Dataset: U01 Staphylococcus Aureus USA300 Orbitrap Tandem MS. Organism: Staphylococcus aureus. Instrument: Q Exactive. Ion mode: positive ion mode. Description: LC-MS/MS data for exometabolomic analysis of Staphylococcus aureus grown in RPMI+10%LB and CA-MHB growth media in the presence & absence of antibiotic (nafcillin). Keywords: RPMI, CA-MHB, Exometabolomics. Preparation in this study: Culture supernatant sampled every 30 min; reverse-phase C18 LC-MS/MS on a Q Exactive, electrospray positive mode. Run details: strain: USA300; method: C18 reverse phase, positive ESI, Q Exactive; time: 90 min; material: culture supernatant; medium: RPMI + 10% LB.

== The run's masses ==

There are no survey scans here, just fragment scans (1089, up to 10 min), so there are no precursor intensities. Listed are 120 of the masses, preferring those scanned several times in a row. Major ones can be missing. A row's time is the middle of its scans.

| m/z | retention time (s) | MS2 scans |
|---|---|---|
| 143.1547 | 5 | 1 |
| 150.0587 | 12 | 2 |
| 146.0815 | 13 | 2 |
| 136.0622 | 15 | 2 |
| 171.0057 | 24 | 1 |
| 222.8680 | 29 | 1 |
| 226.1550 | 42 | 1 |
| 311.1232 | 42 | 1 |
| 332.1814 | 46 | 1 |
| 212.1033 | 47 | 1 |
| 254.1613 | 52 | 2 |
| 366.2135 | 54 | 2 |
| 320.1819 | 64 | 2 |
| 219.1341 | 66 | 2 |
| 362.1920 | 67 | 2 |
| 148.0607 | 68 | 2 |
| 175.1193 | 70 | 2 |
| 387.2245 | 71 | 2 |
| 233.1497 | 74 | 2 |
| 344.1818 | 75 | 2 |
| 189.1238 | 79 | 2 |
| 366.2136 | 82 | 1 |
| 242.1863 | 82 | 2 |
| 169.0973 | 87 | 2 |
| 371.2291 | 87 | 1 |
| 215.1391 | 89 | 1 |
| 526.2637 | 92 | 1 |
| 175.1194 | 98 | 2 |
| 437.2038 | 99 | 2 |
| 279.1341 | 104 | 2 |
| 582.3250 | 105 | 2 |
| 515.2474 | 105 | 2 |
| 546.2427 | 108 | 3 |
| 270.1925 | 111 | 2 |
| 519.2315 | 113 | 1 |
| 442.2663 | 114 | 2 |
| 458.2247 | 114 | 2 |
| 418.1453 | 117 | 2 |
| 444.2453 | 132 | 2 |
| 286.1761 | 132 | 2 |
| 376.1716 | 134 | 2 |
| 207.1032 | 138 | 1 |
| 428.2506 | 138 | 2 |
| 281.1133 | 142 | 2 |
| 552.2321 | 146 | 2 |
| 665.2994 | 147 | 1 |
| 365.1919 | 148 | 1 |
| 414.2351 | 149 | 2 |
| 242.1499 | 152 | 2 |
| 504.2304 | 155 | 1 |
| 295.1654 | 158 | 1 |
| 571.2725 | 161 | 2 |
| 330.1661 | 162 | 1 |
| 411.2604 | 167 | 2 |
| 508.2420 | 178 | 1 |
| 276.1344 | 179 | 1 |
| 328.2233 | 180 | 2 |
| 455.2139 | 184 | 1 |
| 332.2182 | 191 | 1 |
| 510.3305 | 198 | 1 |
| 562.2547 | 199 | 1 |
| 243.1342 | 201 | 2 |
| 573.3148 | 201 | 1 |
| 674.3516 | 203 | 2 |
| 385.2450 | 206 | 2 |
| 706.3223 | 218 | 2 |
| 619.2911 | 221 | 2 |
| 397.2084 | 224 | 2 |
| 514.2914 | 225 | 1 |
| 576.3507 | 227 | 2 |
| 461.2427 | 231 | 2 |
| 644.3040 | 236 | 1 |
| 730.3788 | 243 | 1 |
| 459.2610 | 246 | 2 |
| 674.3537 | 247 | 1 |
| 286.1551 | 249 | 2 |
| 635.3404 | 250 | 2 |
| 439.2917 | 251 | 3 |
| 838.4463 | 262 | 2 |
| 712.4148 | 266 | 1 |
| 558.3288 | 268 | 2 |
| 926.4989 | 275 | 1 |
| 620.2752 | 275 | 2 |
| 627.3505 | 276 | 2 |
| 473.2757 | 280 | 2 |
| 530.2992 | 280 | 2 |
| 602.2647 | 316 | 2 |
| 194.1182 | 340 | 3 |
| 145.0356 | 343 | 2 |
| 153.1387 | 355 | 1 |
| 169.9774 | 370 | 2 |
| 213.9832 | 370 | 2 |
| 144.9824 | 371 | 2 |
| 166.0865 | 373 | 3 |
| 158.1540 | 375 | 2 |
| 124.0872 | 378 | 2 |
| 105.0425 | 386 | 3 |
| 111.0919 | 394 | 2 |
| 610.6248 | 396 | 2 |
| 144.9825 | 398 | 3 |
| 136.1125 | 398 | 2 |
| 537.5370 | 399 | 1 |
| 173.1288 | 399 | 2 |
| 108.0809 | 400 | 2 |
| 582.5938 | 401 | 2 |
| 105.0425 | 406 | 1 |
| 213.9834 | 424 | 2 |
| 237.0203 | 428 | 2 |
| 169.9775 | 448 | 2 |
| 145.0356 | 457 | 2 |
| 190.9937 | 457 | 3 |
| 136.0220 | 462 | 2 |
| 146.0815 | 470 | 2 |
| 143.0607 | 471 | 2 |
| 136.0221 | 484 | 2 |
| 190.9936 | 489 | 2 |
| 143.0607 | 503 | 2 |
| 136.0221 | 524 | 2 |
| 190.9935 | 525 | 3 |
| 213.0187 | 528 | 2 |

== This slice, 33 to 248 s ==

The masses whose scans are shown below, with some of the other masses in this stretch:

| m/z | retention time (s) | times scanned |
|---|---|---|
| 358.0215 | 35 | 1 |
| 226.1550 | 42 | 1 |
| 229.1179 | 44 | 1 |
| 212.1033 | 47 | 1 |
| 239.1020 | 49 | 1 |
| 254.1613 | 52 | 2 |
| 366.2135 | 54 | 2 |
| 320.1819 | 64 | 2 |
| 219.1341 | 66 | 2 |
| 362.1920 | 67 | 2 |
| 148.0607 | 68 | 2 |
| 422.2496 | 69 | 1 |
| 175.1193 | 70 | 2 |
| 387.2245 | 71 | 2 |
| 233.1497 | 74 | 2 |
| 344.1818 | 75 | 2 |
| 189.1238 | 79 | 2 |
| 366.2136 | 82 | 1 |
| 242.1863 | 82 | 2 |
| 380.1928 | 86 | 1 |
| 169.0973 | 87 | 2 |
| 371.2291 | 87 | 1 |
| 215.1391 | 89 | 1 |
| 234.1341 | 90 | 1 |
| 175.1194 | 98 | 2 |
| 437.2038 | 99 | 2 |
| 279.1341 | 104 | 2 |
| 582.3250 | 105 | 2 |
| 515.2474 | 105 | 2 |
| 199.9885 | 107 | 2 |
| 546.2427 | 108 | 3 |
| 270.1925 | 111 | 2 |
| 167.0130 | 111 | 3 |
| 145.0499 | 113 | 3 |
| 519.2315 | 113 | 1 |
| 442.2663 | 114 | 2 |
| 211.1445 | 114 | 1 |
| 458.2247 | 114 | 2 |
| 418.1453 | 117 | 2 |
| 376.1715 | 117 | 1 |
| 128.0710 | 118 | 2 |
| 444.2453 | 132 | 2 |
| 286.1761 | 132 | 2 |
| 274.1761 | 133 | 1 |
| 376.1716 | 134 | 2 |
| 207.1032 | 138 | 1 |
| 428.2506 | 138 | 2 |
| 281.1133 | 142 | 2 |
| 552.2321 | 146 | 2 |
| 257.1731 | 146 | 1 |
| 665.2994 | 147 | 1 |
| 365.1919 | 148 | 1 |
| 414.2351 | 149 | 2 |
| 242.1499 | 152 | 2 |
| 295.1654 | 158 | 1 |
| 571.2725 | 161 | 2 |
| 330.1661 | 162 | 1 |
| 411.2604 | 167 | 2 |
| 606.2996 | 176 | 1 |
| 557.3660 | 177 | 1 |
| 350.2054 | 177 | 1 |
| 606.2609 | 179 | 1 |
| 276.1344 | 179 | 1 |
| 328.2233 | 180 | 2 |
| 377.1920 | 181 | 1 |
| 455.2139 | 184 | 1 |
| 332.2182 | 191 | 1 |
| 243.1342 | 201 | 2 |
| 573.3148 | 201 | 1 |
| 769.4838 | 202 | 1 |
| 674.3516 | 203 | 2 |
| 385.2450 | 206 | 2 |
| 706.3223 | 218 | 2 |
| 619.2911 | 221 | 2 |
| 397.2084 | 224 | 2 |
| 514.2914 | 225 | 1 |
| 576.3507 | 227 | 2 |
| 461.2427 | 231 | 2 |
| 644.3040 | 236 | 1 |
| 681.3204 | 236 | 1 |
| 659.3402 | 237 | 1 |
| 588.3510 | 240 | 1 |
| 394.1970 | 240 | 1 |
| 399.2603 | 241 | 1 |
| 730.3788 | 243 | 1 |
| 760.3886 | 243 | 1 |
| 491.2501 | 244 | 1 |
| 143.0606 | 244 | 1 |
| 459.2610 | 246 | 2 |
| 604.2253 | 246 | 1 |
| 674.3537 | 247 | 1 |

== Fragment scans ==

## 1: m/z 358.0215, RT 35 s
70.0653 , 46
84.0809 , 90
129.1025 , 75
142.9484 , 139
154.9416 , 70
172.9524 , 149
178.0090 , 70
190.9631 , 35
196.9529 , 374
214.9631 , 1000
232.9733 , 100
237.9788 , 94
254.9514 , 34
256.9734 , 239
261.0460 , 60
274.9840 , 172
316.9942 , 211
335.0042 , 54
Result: Reads as inorganic or metal-containing ion. Confidence 0.80.

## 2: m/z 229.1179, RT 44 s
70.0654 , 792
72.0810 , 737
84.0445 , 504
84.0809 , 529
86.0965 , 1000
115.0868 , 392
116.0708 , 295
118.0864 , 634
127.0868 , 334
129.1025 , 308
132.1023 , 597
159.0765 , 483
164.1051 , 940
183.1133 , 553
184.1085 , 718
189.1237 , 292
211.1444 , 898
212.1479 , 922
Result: Best ion formula, uncertain: C10H17N2O4+. Confidence 0.63. Class: Carboxylic acids and derivatives.
Peak assignments:
- m/z 70.0654 C4H8N+
- m/z 72.0810 C4H10N+
- m/z 84.0445 C4H6NO+
- m/z 84.0809 C5H10N+
- m/z 86.0965 C5H12N+
- m/z 115.0868 C5H11N2O+
- m/z 116.0708 C5H10NO2+
- m/z 118.0864 C5H12NO2+
- m/z 127.0868 C6H11N2O+
- m/z 129.1025 C6H13N2O+
- m/z 132.1023 C6H14NO2+ (loss of C4H3NO2)
- m/z 159.0765 C6H11N2O3+ (loss of C4H6O)
- m/z 183.1133 C9H15N2O2+ (loss of CH2O2)

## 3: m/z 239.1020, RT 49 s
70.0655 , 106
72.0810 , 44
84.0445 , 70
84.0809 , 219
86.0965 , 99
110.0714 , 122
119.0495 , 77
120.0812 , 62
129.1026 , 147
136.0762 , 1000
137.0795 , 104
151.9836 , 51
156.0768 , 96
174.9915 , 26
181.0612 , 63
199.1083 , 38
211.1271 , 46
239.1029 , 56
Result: Best ion formula, uncertain: C11H15N2O4+. Confidence 0.83. Class: Carboxylic acids and derivatives.
Peak assignments:
- m/z 70.0655 C4H8N+
- m/z 72.0810 C4H10N+
- m/z 84.0445 C4H6NO+
- m/z 84.0809 C5H10N+
- m/z 86.0965 C5H12N+
- m/z 119.0495 C8H7O+
- m/z 120.0812 C8H10N+
- m/z 136.0762 C8H10NO+
- m/z 181.0612 C8H9N2O3+ (loss of C3H6O)
- m/z 239.1029 precursor

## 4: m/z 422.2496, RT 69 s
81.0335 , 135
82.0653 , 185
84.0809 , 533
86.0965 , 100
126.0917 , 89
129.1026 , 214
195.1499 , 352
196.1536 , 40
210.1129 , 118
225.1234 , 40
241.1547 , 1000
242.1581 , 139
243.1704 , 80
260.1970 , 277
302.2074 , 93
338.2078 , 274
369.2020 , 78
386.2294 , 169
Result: Ion C18H36N3O8+, likely [M+H]+ of C18H35N3O8; structure open. Confidence 0.80. Class: Carboxylic acids and derivatives.
Peak assignments:
- m/z 81.0335 C5H5O+
- m/z 82.0653 C5H8N+
- m/z 84.0809 C5H10N+
- m/z 86.0965 C5H12N+
- m/z 126.0917 C7H12NO+
- m/z 129.1026 C6H13N2O+
- m/z 195.1499 C11H19N2O+
- m/z 210.1129 C11H16NO3+
- m/z 225.1234 C11H17N2O3+
- m/z 241.1547 C12H21N2O3+
- m/z 243.1704 C12H23N2O3+
- m/z 260.1970 C12H26N3O3+
- m/z 302.2074 C14H28N3O4+
- m/z 338.2078 C17H28N3O4+
- m/z 369.2020 C18H29N2O6+ (loss of 2 H2O + NH3)
- m/z 386.2294 C18H32N3O6+ (loss of 2 H2O)

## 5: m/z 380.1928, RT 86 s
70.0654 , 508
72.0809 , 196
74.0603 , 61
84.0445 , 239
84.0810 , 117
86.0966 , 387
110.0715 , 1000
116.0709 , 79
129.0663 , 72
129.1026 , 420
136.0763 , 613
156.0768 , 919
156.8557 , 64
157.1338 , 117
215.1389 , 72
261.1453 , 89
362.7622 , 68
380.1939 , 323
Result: Best ion formula, uncertain: C17H26N5O5+. Confidence 0.74.
Peak assignments:
- m/z 70.0654 C4H8N+
- m/z 72.0809 C4H10N+
- m/z 74.0603 C3H8NO+
- m/z 84.0445 C4H6NO+
- m/z 84.0810 C5H10N+
- m/z 86.0966 C5H12N+
- m/z 110.0715 C5H8N3+
- m/z 116.0709 C5H10NO2+
- m/z 129.0663 C5H9N2O2+
- m/z 129.1026 C6H13N2O+
- m/z 136.0763 C8H10NO+
- m/z 156.0768 C6H10N3O2+
- m/z 157.1338 C8H17N2O+
- m/z 215.1389 C10H19N2O3+
- m/z 261.1453 C11H21N2O5+
- m/z 380.1939 precursor

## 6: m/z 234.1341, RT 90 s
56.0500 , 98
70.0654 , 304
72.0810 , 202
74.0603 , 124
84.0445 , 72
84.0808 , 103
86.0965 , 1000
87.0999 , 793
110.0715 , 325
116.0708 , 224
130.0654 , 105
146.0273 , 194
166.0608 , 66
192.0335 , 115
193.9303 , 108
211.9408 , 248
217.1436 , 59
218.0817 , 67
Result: Neutral losses: C6H10O5 to 72.0810. By mass alone: 116.0708 C5H10NO2+, 110.0715 C5H8N3+, 86.0965 C5H12N+, 84.0808 C5H10N+, 84.0445 C4H6NO+, 74.0603 C3H8NO+, 72.0810 C4H10N+, 70.0654 C4H8N+, 56.0500 C3H6N+. Possible markers: 110.0715 (histidine immonium), 86.0965 (leucine or isoleucine immonium), 70.0654 (proline immonium). Formula: undetermined. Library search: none.

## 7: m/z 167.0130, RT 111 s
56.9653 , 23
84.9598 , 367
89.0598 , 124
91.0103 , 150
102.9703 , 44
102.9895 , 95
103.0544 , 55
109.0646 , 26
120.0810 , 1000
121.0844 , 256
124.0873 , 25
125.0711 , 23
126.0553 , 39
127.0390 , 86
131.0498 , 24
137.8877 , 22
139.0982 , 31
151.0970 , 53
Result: Formula: undetermined. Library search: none.

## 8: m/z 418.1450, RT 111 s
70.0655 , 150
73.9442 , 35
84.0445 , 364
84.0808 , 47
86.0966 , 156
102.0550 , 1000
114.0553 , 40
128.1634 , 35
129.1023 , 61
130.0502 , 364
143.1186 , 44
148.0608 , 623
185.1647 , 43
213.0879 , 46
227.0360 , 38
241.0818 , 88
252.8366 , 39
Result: Ion C16H24N3O10+, likely [M+H]+ of C16H23N3O10; structure open. Confidence 0.78.
Peak assignments:
- m/z 70.0655 C4H8N+
- m/z 84.0445 C4H6NO+
- m/z 84.0808 C5H10N+
- m/z 86.0966 C5H12N+
- m/z 102.0550 C4H8NO2+
- m/z 129.1023 C6H13N2O+
- m/z 130.0502 C5H8NO3+
- m/z 143.1186 C7H15N2O+
- m/z 148.0608 C5H10NO4+
- m/z 185.1647 C10H21N2O+
- m/z 213.0879 C9H13N2O4+
- m/z 241.0818 C10H13N2O5+

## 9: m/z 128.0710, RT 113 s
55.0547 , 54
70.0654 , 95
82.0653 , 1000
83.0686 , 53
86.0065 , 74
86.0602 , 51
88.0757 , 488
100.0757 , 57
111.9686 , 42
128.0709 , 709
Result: Ion C6H10NO2+, likely [M+H]+ of C6H9NO2; structure open. Confidence 0.82.
Possible structures for C6H9NO2 [M+H]+ (probability):
- 2,3,4,5-tetrahydropyridine-2-carboxylic acid, O=C(O)C1CCCC=N1 (10%)
- 4-methyl-2,3-dihydro-1H-pyrrole-2-carboxylic acid, CC1=CNC(C(=O)O)C1 (6%)
- something else (84%)
Peak assignments:
- m/z 55.0547 C4H7+ (loss of C2H3NO2)
- m/z 70.0654 C4H8N+ (loss of C2H2O2)
- m/z 82.0653 C5H8N+ (loss of CH2O2)
- m/z 86.0602 C4H8NO+ (loss of C2H2O)
- m/z 100.0757 C5H10NO+ (loss of CO)
- m/z 128.0709 precursor

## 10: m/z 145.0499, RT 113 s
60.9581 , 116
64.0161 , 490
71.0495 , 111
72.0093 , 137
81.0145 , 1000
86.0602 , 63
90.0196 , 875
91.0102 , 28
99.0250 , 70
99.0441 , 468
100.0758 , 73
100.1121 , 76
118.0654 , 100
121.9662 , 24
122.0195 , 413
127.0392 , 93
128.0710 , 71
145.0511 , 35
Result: The ion is C6H9O4+. Much of the strong signal is not assigned to this ion.

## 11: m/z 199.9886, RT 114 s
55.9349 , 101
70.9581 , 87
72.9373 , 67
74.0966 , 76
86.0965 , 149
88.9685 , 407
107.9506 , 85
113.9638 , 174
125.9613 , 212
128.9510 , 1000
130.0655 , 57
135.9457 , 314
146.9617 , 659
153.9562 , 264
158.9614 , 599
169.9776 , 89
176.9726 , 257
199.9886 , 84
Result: Reads as inorganic or metal-containing ion. Confidence 0.80.

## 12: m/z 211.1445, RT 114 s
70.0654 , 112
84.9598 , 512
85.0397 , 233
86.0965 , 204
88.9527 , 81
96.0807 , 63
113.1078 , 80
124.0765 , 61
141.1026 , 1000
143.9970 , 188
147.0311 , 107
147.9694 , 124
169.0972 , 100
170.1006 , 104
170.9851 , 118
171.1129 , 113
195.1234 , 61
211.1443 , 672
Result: Ion C11H19N2O2+, likely [M+H]+ of C11H18N2O2; structure open. Confidence 0.79.
Peak assignments:
- m/z 70.0654 C4H8N+
- m/z 85.0397 C3H5N2O+
- m/z 86.0965 C5H12N+
- m/z 96.0807 C6H10N+
- m/z 113.1078 C6H13N2+ (loss of C5H6O2)
- m/z 124.0765 C7H10NO+ (loss of C4H9NO)
- m/z 141.1026 C7H13N2O+ (loss of C4H6O)
- m/z 169.0972 C8H13N2O2+ (loss of C3H6)
- m/z 171.1129 C8H15N2O2+ (loss of C3H4)
- m/z 211.1443 precursor

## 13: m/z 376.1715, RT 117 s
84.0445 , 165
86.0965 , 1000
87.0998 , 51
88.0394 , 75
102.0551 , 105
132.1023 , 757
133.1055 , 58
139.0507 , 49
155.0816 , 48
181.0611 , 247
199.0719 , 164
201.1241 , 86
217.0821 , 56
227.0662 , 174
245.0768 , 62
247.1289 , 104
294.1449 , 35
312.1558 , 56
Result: [M+H]+ of C15H25N3O8; a weak lead is Glu-Asp-Ile, CCC(C)C(NC(=O)C(CC(=O)O)NC(=O)C(N)CCC(=O)O)C(=O)O or something close to it. Confidence 0.52. Class: Polypeptides.
Possible structures for C15H25N3O8 [M+H]+ (probability):
- Glu-Asp-Ile, CCC(C)C(NC(=O)C(CC(=O)O)NC(=O)C(N)CCC(=O)O)C(=O)O (28%)
- Glu-Asp-Leu, CC(C)CC(NC(=O)C(CC(=O)O)NC(=O)C(N)CCC(=O)O)C(=O)O (5%)
- something else (67%)
Peak assignments:
- m/z 84.0445 C4H6NO+
- m/z 86.0965 C5H12N+
- m/z 88.0394 C3H6NO2+
- m/z 102.0551 C4H8NO2+
- m/z 132.1023 C6H14NO2+
- m/z 139.0507 C6H7N2O2+
- m/z 155.0816 C7H11N2O2+
- m/z 181.0611 C8H9N2O3+
- m/z 199.0719 C8H11N2O4+
- m/z 201.1241 C9H17N2O3+
- m/z 217.0821 C8H13N2O5+
- m/z 227.0662 C9H11N2O5+
- m/z 245.0768 C9H13N2O6+
- m/z 247.1289 C10H19N2O5+
- m/z 312.1558 C14H22N3O5+ (loss of CH2O2 + H2O)

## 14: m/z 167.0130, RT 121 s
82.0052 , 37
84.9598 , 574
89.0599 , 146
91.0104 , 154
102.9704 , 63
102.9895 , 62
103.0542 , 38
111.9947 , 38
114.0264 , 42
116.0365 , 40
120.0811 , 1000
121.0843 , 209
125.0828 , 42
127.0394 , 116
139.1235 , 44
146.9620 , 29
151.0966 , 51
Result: Formula: undetermined. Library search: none.

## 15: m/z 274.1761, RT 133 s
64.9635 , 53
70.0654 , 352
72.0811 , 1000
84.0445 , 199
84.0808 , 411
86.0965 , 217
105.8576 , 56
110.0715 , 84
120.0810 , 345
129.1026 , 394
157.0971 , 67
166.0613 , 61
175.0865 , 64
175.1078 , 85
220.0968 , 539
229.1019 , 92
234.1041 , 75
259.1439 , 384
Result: Ion C12H24N3O4+, likely [M+H]+ of C12H23N3O4; structure open. A better scan would help confirm this. Confidence 0.86.
Possible structures for C12H23N3O4 [M+H]+ (probability):
- Val-Gly-Val, CC(C)C(N)C(=O)NCC(=O)NC(C(=O)O)C(C)C (40%)
- something else (60%)
Peak assignments:
- m/z 70.0654 C4H8N+
- m/z 72.0811 C4H10N+
- m/z 84.0445 C4H6NO+
- m/z 84.0808 C5H10N+
- m/z 86.0965 C5H12N+
- m/z 110.0715 C5H8N3+
- m/z 120.0810 C8H10N+
- m/z 129.1026 C6H13N2O+
- m/z 157.0971 C7H13N2O2+
- m/z 175.0865 C10H11N2O+
- m/z 175.1078 C7H15N2O3+ (loss of C5H9NO)

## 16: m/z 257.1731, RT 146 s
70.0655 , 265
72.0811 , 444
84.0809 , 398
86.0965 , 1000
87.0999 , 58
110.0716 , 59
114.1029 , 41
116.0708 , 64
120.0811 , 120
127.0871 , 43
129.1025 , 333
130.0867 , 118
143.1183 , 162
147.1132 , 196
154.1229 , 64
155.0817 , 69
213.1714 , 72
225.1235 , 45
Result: By mass alone: 120.0811 C8H10N+, 110.0716 C5H8N3+, 86.0965 C5H12N+, 84.0809 C5H10N+, 72.0811 C4H10N+, 70.0655 C4H8N+. Possible markers: 86.0965 (leucine or isoleucine immonium), 84.0809 (lysine or pipecolate immonium), 70.0655 (proline immonium). Formula: undetermined. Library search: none.

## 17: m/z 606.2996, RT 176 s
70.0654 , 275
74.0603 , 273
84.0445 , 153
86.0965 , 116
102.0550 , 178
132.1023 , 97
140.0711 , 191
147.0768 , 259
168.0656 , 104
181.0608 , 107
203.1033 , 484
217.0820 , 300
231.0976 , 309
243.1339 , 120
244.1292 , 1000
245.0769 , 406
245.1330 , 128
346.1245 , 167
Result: By mass alone: 168.0656 C8H10NO3+, 147.0768 C5H11N2O3+, 140.0711 C7H10NO2+, 132.1023 C6H14NO2+, 102.0550 C4H8NO2+, 86.0965 C5H12N+, 84.0445 C4H6NO+, 74.0603 C3H8NO+, 70.0654 C4H8N+. Possible markers: 84.0445 (glutamate or glutamine fragment), 70.0654 (proline immonium). Formula: undetermined. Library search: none.

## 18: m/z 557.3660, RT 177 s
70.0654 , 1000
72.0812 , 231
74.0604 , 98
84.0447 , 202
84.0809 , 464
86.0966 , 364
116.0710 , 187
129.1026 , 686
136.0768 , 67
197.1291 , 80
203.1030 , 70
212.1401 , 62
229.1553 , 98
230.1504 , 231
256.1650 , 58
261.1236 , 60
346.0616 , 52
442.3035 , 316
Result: By mass alone: 129.1026 C6H13N2O+, 116.0710 C5H10NO2+, 86.0966 C5H12N+, 84.0809 C5H10N+, 84.0447 C4H6NO+, 74.0604 C3H8NO+, 72.0812 C4H10N+, 70.0654 C4H8N+. Possible markers: 86.0966 (leucine or isoleucine immonium), 84.0809 (lysine or pipecolate immonium), 84.0447 (glutamate or glutamine fragment). Tentative formulas, best first: C26H49N6O7+ 0.45. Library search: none.

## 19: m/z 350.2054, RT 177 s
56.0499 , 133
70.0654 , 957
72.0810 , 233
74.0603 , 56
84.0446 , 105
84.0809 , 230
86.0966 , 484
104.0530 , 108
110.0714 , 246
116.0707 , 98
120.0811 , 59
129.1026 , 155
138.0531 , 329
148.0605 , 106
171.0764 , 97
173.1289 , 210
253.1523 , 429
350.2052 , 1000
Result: Ion C16H29N3NaO4+, likely [M+Na]+ of C16H29N3O4; structure open. Confidence 0.78.
Peak assignments:
- m/z 56.0499 C3H6N+
- m/z 70.0654 C4H8N+
- m/z 72.0810 C4H10N+
- m/z 74.0603 C3H8NO+
- m/z 84.0446 C4H6NO+
- m/z 84.0809 C5H10N+
- m/z 86.0966 C5H12N+
- m/z 110.0714 C5H8N3+
- m/z 116.0707 C5H10NO2+
- m/z 120.0811 C8H10N+
- m/z 129.1026 C6H13N2O+
- m/z 138.0531 C5H9NNaO2+
- m/z 148.0605 C5H10NO4+
- m/z 171.0764 C7H11N2O3+
- m/z 173.1289 C8H17N2O2+
- m/z 253.1523 C11H22N2NaO3+ (loss of C5H7NO)
- m/z 350.2052 precursor

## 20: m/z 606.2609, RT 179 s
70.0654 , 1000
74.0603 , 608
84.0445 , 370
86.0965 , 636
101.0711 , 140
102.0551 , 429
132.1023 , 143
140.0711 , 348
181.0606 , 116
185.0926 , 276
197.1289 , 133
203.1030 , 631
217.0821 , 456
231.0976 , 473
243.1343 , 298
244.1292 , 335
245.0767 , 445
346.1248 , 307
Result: Ion C24H40N5O13+, likely [M+H]+ of C24H39N5O13; structure open. A better scan would help confirm this. Confidence 0.84.
Peak assignments:
- m/z 70.0654 C4H8N+
- m/z 74.0603 C3H8NO+
- m/z 84.0445 C4H6NO+
- m/z 86.0965 C5H12N+
- m/z 101.0711 C4H9N2O+
- m/z 102.0551 C4H8NO2+
- m/z 132.1023 C6H14NO2+
- m/z 140.0711 C7H10NO2+
- m/z 181.0606 C8H9N2O3+
- m/z 185.0926 C8H13N2O3+
- m/z 197.1289 C10H17N2O2+
- m/z 203.1030 C8H15N2O4+
- m/z 217.0821 C8H13N2O5+
- m/z 231.0976 C9H15N2O5+
- m/z 243.1343 C11H19N2O4+
- m/z 244.1292 C10H18N3O4+
- m/z 245.0767 C9H13N2O6+
- m/z 346.1248 C13H20N3O8+

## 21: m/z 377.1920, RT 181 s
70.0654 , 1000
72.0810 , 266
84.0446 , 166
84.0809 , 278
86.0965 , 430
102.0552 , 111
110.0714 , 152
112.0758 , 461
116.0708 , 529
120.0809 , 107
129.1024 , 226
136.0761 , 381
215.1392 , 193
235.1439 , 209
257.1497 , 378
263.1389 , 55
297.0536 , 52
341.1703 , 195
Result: Best ion formula, uncertain: C16H29N2O8+. This spectrum alone may not be enough to confirm it. Confidence 0.58.
Possible structures for C16H28N2O8 [M+H]+ (probability):
- CC(C)C(NC(=O)C1CCCN1CC1(O)OC(CO)C(O)C1O)C(=O)O (in silico) (6%)
- CC(C)C(NC(=O)C1CCCN1CC(=O)C(O)C(O)C(O)CO)C(=O)O (in silico) (4%)
- something else (90%)
Peak assignments:
- m/z 70.0654 C4H8N+
- m/z 72.0810 C4H10N+
- m/z 84.0446 C4H6NO+
- m/z 84.0809 C5H10N+
- m/z 86.0965 C5H12N+
- m/z 102.0552 C4H8NO2+
- m/z 112.0758 C6H10NO+
- m/z 116.0708 C5H10NO2+
- m/z 120.0809 C8H10N+
- m/z 129.1024 C6H13N2O+
- m/z 136.0761 C8H10NO+
- m/z 215.1392 C10H19N2O3+
- m/z 235.1439 C13H19N2O2+
- m/z 257.1497 C12H21N2O4+
- m/z 263.1389 C14H19N2O3+
- m/z 341.1703 C16H25N2O6+ (loss of 2 H2O)

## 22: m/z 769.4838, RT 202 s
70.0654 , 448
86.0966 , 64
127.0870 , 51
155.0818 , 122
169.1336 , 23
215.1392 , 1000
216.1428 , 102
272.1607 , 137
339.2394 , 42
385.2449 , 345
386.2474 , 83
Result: Best ion formula, uncertain: C36H65N8O10+. Confidence 0.77.
Possible structures for C18H32N4O5 [2M+H]+ (probability):
- CC(C)CC(N)C(=O)NCC(=O)N1CCCC1C(=O)NC(C(=O)O)C(C)C (in silico) (15%)
- something else (85%)
Peak assignments:
- m/z 70.0654 C4H8N+
- m/z 86.0966 C5H12N+
- m/z 127.0870 C6H11N2O+
- m/z 155.0818 C7H11N2O2+
- m/z 215.1392 C10H19N2O3+
- m/z 272.1607 C12H22N3O4+

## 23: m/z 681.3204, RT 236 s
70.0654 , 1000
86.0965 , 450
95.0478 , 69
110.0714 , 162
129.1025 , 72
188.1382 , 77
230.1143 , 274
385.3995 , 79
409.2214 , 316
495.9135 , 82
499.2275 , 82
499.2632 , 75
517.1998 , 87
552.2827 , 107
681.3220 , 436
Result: [M+Na]+ of C32H46N6O9; a weak lead is CC(NC(=O)C(N)C(C)C)C(=O)N1CCCC1C(=O)NC(Cc1ccccc1)C(=O)N1CCCC1C(=O)NC(CCC(=O)O)C(=O)O or something close to it. Confidence 0.64. Class: Carboxylic acids and derivatives. Another ion of the same compound would help confirm this.
Peak assignments:
- m/z 70.0654 C4H8N+
- m/z 86.0965 C5H12N+
- m/z 110.0714 C5H8N3+
- m/z 129.1025 C6H13N2O+
- m/z 230.1143 C9H16N3O4+
- m/z 499.2275 C22H32N6NaO6+
- m/z 552.2827 C29H38N5O6+
- m/z 681.3220 precursor

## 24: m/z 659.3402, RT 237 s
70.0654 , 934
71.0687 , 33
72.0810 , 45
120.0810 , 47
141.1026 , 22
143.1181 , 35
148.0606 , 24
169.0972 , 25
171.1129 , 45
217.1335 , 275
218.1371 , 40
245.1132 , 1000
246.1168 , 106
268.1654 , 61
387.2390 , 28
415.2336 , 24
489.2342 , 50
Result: Comes out with scan 23, and the two masses fit one molecule, C32H46N6O9, as [M+Na]+ there and [M+H]+ here. Likely CC(NC(=O)C(N)C(C)C)C(=O)N1CCCC1C(=O)NC(Cc1ccccc1)C(=O)N1CCCC1C(=O)NC(CCC(=O)O)C(=O)O or a close isomer (C32H46N6O9, [M+H]+). Confidence 0.74. Class: Carboxylic acids and derivatives.
Peak assignments:
- m/z 70.0654 C4H8N+
- m/z 72.0810 C4H10N+
- m/z 120.0810 C8H10N+
- m/z 171.1129 C8H15N2O2+
- m/z 217.1335 C13H17N2O+
- m/z 245.1132 C10H17N2O5+
- m/z 268.1654 C13H22N3O3+
- m/z 489.2342 C24H33N4O7+

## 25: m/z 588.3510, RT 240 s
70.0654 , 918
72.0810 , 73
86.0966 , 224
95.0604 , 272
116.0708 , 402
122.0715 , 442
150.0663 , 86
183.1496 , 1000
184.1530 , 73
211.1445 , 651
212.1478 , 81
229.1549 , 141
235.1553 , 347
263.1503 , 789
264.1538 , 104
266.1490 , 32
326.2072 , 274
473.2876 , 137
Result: Ion C29H46N7O6+, likely [M+H]+ of C29H45N7O6; structure open. Confidence 0.71.
Peak assignments:
- m/z 70.0654 C4H8N+
- m/z 72.0810 C4H10N+
- m/z 86.0966 C5H12N+
- m/z 95.0604 C5H7N2+
- m/z 116.0708 C5H10NO2+
- m/z 122.0715 C6H8N3+
- m/z 150.0663 C7H8N3O+
- m/z 183.1496 C10H19N2O+
- m/z 211.1445 C11H19N2O2+
- m/z 229.1549 C11H21N2O3+
- m/z 326.2072 C16H28N3O4+
- m/z 473.2876 C24H37N6O4+

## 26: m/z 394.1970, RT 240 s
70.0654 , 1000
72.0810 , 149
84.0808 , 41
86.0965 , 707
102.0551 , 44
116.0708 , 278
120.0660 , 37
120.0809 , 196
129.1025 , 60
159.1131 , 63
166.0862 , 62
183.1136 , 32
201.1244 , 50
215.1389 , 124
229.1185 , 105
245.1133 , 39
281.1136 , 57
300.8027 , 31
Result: Ion C19H28N3O6+, likely [M+H]+ of C19H27N3O6; structure open. Confidence 0.95.
Possible structures for C19H27N3O6 [M+H]+ (probability):
- Leu-Asp-Phe, CC(C)CC(N)C(=O)NC(CC(=O)O)C(=O)NC(Cc1ccccc1)C(=O)O (9%)
- Asp-Leu-Phe, CC(C)CC(NC(=O)C(N)CC(=O)O)C(=O)NC(Cc1ccccc1)C(=O)O (5%)
- something else (86%)
Peak assignments:
- m/z 70.0654 C4H8N+
- m/z 72.0810 C4H10N+
- m/z 84.0808 C5H10N+
- m/z 86.0965 C5H12N+
- m/z 102.0551 C4H8NO2+
- m/z 116.0708 C5H10NO2+
- m/z 120.0809 C8H10N+
- m/z 129.1025 C6H13N2O+
- m/z 159.1131 C7H15N2O2+
- m/z 166.0862 C9H12NO2+
- m/z 201.1244 C9H17N2O3+
- m/z 215.1389 C10H19N2O3+
- m/z 229.1185 C10H17N2O4+
- m/z 281.1136 C13H17N2O5+

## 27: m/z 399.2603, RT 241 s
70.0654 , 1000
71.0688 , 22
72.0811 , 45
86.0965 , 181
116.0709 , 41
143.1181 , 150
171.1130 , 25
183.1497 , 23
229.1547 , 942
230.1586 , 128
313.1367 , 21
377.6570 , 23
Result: [M+H]+ of C19H34N4O5; a weak lead is CCC(C)C(NC(=O)C1CCCN1C(=O)C(NC(=O)C(C)N)C(C)C)C(=O)O or something close to it. Confidence 0.52.
Possible structures for C19H34N4O5 [M+H]+ (probability):
- CCC(C)C(NC(=O)C1CCCN1C(=O)C(NC(=O)C(C)N)C(C)C)C(=O)O (20%)
- CC(C)CC(NC(=O)C1CCCN1C(=O)C(NC(=O)C(C)N)C(C)C)C(=O)O (in silico) (3%)
- something else (77%)
Peak assignments:
- m/z 70.0654 C4H8N+
- m/z 72.0811 C4H10N+
- m/z 86.0965 C5H12N+
- m/z 116.0709 C5H10NO2+
- m/z 143.1181 C7H15N2O+
- m/z 229.1547 C11H21N2O3+

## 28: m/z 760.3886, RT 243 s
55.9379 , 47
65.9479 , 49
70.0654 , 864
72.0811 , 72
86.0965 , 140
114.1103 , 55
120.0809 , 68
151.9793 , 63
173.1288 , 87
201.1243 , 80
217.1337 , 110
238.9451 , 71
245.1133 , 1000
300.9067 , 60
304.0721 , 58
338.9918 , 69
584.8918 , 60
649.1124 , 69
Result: Best ion formula, uncertain: C36H54N7O11+. Confidence 0.65.
Peak assignments:
- m/z 70.0654 C4H8N+
- m/z 72.0811 C4H10N+
- m/z 86.0965 C5H12N+
- m/z 120.0809 C8H10N+
- m/z 173.1288 C8H17N2O2+
- m/z 201.1243 C9H17N2O3+
- m/z 217.1337 C13H17N2O+
- m/z 245.1133 C10H17N2O5+
- m/z 304.0721 C17H10N3O3+

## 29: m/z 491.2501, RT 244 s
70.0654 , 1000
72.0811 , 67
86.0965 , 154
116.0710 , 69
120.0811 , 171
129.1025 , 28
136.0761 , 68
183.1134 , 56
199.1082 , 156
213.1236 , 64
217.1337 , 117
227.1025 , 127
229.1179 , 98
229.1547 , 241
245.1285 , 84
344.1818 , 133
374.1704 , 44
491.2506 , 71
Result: Ion C24H35N4O7+, likely [M+H]+ of C24H34N4O7; structure open. Confidence 0.92. Class: Polypeptides. A better scan would help confirm this.
Possible structures for C24H34N4O7 [M+H]+ (probability):
- CC(C)C(NC(=O)C(CCC(=O)O)NC(=O)C1CCCN1C(=O)C(N)Cc1ccccc1)C(=O)O (in silico) (20%)
- something else (80%)
Peak assignments:
- m/z 70.0654 C4H8N+
- m/z 72.0811 C4H10N+
- m/z 86.0965 C5H12N+
- m/z 116.0710 C5H10NO2+
- m/z 120.0811 C8H10N+
- m/z 136.0761 C8H10NO+
- m/z 183.1134 C9H15N2O2+
- m/z 199.1082 C9H15N2O3+
- m/z 213.1236 C10H17N2O3+
- m/z 217.1337 C13H17N2O+
- m/z 227.1025 C10H15N2O4+
- m/z 229.1179 C10H17N2O4+
- m/z 229.1547 C11H21N2O3+
- m/z 245.1285 C14H17N2O2+
- m/z 344.1818 C15H26N3O6+
- m/z 374.1704 C19H24N3O5+
- m/z 491.2506 precursor

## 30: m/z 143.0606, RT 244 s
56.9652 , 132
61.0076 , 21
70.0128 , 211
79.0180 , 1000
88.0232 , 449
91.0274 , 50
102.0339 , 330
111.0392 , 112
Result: By mass alone: 102.0339 C7H4N+. Formula: undetermined. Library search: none.

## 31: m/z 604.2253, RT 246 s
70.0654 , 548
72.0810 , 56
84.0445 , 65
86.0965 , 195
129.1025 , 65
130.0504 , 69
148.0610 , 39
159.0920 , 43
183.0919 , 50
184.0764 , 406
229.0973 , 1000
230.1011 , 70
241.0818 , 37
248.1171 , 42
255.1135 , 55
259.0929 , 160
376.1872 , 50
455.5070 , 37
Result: By mass alone: 130.0504 C5H8NO3+, 129.1025 C6H13N2O+, 86.0965 C5H12N+, 84.0445 C4H6NO+, 72.0810 C4H10N+, 70.0654 C4H8N+. Possible markers: 86.0965 (leucine or isoleucine immonium), 70.0654 (proline immonium). Formula: undetermined. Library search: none.

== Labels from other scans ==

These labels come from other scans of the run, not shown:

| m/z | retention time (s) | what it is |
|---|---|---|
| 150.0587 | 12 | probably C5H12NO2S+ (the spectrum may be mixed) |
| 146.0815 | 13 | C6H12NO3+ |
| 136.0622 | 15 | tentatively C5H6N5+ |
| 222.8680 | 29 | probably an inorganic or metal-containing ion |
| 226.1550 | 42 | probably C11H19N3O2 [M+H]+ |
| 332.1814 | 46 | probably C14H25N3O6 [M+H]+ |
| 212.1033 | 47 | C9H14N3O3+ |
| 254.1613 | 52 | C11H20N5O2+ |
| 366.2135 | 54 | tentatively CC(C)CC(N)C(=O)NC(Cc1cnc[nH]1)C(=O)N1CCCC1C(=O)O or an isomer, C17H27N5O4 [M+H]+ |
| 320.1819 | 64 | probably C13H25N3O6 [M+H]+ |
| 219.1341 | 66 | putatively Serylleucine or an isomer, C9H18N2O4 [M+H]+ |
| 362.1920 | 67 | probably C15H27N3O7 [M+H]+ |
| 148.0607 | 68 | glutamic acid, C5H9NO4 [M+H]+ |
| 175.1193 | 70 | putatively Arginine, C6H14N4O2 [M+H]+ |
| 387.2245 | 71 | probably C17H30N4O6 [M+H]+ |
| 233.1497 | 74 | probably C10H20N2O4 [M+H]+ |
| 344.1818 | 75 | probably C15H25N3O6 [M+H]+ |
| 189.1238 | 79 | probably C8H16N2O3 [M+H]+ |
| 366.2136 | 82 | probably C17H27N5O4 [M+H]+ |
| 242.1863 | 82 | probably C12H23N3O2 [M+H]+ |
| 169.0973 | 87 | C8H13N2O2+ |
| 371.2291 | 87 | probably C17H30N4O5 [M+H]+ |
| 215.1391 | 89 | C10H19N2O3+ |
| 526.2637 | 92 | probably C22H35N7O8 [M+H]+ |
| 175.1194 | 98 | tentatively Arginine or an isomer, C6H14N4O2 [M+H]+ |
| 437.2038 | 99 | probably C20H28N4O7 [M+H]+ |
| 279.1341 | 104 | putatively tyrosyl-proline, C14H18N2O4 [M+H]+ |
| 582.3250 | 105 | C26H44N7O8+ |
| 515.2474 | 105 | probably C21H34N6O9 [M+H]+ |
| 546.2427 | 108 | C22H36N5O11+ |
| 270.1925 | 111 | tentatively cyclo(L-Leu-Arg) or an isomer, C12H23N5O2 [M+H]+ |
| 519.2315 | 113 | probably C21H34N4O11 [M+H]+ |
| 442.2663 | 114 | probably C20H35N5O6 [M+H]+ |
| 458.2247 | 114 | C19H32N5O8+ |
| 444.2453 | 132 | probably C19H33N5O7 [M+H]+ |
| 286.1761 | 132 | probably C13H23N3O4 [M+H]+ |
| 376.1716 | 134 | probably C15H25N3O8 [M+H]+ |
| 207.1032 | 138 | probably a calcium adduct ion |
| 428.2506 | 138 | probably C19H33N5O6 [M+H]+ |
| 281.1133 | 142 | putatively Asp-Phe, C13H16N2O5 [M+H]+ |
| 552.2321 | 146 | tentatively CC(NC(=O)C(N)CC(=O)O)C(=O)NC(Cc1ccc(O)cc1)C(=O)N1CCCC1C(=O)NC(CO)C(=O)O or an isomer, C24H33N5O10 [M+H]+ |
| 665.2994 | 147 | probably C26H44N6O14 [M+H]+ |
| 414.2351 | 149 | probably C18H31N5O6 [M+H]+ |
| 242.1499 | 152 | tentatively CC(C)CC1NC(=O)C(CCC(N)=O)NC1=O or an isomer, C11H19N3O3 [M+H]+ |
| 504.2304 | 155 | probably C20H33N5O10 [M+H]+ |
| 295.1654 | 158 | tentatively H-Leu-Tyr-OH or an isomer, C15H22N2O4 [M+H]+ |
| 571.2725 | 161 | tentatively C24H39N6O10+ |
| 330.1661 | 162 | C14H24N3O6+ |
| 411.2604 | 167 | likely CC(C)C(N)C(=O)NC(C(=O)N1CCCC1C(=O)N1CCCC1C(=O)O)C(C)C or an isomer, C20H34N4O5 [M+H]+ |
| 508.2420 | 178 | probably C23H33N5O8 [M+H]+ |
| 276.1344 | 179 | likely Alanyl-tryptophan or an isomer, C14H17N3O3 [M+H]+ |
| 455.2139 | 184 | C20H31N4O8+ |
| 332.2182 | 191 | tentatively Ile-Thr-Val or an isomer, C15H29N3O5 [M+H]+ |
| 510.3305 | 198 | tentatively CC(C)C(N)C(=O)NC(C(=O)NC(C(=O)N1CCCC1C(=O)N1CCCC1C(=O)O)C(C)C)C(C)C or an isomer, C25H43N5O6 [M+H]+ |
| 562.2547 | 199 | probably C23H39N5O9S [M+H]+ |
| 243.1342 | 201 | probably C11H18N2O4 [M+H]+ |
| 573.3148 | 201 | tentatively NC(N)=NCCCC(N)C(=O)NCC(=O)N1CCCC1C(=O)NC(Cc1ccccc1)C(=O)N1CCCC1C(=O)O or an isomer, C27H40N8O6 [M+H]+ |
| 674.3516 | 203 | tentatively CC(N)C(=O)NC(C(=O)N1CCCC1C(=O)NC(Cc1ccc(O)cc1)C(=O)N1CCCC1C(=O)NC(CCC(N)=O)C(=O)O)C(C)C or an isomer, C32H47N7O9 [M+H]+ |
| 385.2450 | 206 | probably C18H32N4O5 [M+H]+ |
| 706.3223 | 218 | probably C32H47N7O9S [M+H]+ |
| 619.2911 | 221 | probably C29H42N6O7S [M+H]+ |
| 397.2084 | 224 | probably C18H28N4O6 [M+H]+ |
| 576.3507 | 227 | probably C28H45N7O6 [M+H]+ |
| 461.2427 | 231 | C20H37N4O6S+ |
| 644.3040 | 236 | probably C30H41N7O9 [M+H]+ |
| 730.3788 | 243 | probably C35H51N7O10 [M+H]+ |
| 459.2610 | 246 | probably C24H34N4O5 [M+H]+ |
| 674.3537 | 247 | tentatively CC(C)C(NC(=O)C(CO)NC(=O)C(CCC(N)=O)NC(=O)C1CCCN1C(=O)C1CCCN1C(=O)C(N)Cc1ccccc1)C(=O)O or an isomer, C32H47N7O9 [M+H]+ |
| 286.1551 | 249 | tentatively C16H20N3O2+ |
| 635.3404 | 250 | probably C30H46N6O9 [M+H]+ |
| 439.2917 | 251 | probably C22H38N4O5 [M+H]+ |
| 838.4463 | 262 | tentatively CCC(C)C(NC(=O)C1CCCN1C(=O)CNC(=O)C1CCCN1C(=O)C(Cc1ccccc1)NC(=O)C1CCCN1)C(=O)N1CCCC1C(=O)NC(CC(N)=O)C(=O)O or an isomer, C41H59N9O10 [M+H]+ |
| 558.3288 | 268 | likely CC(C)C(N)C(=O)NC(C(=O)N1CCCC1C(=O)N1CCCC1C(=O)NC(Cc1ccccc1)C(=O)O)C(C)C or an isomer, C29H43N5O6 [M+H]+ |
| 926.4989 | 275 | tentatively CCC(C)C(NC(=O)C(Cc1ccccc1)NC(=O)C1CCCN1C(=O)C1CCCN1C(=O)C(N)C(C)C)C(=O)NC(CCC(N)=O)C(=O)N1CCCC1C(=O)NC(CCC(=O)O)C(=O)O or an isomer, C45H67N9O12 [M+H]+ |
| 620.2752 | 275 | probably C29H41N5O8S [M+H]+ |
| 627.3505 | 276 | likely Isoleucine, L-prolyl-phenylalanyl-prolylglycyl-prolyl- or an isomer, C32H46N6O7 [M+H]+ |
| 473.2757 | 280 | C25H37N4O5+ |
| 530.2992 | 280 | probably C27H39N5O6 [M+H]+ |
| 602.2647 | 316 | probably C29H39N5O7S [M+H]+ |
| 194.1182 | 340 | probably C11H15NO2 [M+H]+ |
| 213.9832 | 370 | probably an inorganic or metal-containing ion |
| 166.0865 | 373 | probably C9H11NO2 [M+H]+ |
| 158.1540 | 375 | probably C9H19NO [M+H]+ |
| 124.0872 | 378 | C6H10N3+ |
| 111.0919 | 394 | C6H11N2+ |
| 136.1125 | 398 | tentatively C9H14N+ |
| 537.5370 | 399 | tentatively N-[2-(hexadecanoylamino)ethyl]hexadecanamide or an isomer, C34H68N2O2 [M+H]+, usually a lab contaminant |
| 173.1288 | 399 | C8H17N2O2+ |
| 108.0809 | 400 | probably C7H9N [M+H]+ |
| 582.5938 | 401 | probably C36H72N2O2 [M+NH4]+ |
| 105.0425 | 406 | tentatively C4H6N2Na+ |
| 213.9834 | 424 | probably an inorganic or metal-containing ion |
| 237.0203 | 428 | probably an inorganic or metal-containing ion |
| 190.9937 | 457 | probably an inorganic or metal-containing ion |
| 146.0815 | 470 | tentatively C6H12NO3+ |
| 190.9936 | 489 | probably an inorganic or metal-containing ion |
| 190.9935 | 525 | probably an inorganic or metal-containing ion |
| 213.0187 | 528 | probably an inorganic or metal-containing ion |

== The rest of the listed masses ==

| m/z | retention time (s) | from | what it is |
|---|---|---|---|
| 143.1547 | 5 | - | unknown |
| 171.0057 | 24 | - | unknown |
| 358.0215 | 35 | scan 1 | probably an inorganic or metal-containing ion |
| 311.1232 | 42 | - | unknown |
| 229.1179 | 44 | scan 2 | tentatively C10H17N2O4+ |
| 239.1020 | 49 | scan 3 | tentatively C11H15N2O4+ |
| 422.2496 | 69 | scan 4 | probably C18H35N3O8 [M+H]+ |
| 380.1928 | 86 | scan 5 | tentatively C17H26N5O5+ |
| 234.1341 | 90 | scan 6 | unknown |
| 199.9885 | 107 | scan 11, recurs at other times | probably an inorganic or metal-containing ion (perhaps background, or a peak's tail) |
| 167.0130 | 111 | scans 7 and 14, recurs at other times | unknown (perhaps background, or a peak's tail) |
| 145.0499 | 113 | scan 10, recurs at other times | probably C6H9O4+ (the spectrum may be mixed) (perhaps background, or a peak's tail) |
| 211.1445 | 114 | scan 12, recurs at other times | probably C11H18N2O2 [M+H]+ (perhaps background, or a peak's tail) |
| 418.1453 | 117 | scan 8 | probably C16H23N3O10 [M+H]+ |
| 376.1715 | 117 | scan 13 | tentatively Glu-Asp-Ile or an isomer, C15H25N3O8 [M+H]+ |
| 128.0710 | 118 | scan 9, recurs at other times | probably C6H9NO2 [M+H]+ (perhaps background, or a peak's tail) |
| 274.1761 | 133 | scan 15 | probably C12H23N3O4 [M+H]+ |
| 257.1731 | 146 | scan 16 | unknown |
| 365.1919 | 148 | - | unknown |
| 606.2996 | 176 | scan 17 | unknown |
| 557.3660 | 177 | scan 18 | unknown |
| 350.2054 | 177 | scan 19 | probably C16H29N3O4 [M+Na]+ |
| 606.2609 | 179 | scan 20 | probably C24H39N5O13 [M+H]+ |
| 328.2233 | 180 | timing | probably [M+H]+ of the molecule that gives 350.2054 (C16H29N3O4) |
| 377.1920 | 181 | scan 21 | tentatively C16H29N2O8+ |
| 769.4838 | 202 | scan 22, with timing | probably [2M+H]+ of the molecule that gives 385.2450 (C18H32N4O5) |
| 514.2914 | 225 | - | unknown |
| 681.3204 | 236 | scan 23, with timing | probably [M+Na]+ of the molecule that gives 659.3402 (C32H46N6O9) |
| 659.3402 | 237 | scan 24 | likely CC(NC(=O)C(N)C(C)C)C(=O)N1CCCC1C(=O)NC(Cc1ccccc1)C(=O)N1CCCC1C(=O)NC(CCC(=O)O)C(=O)O or an isomer, C32H46N6O9 [M+H]+ |
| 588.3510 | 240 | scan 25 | probably C29H45N7O6 [M+H]+ |
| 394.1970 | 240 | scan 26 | probably C19H27N3O6 [M+H]+ |
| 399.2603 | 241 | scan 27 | tentatively CCC(C)C(NC(=O)C1CCCN1C(=O)C(NC(=O)C(C)N)C(C)C)C(=O)O or an isomer, C19H34N4O5 [M+H]+ |
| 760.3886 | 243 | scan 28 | tentatively C36H54N7O11+ |
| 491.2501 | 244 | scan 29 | probably C24H34N4O7 [M+H]+ |
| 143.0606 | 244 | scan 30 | unknown |
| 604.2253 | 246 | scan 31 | unknown |
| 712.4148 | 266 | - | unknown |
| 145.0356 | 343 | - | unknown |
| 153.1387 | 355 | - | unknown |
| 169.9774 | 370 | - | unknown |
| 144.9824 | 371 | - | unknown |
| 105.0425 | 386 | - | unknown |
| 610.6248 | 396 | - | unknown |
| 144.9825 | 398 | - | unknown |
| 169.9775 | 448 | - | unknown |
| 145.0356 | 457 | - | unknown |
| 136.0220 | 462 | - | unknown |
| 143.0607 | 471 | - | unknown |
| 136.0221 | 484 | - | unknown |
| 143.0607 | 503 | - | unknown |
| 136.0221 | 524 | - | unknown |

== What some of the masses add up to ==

- At 177 s, 2 masses probably come from one molecule, C16H29N3O4: 350.2054 [M+Na]+ and 328.2233 [M+H]+.
- At 206 s, 2 masses probably come from one molecule, C18H32N4O5: 385.2450 [M+H]+ and 769.4838 [2M+H]+.
- At 237 s, 2 masses probably come from one molecule, likely CC(NC(=O)C(N)C(C)C)C(=O)N1CCCC1C(=O)NC(Cc1ccccc1)C(=O)N1CCCC1C(=O)NC(CCC(=O)O)C(=O)O or an isomer (C32H46N6O9): 659.3402 [M+H]+ and 681.3204 [M+Na]+.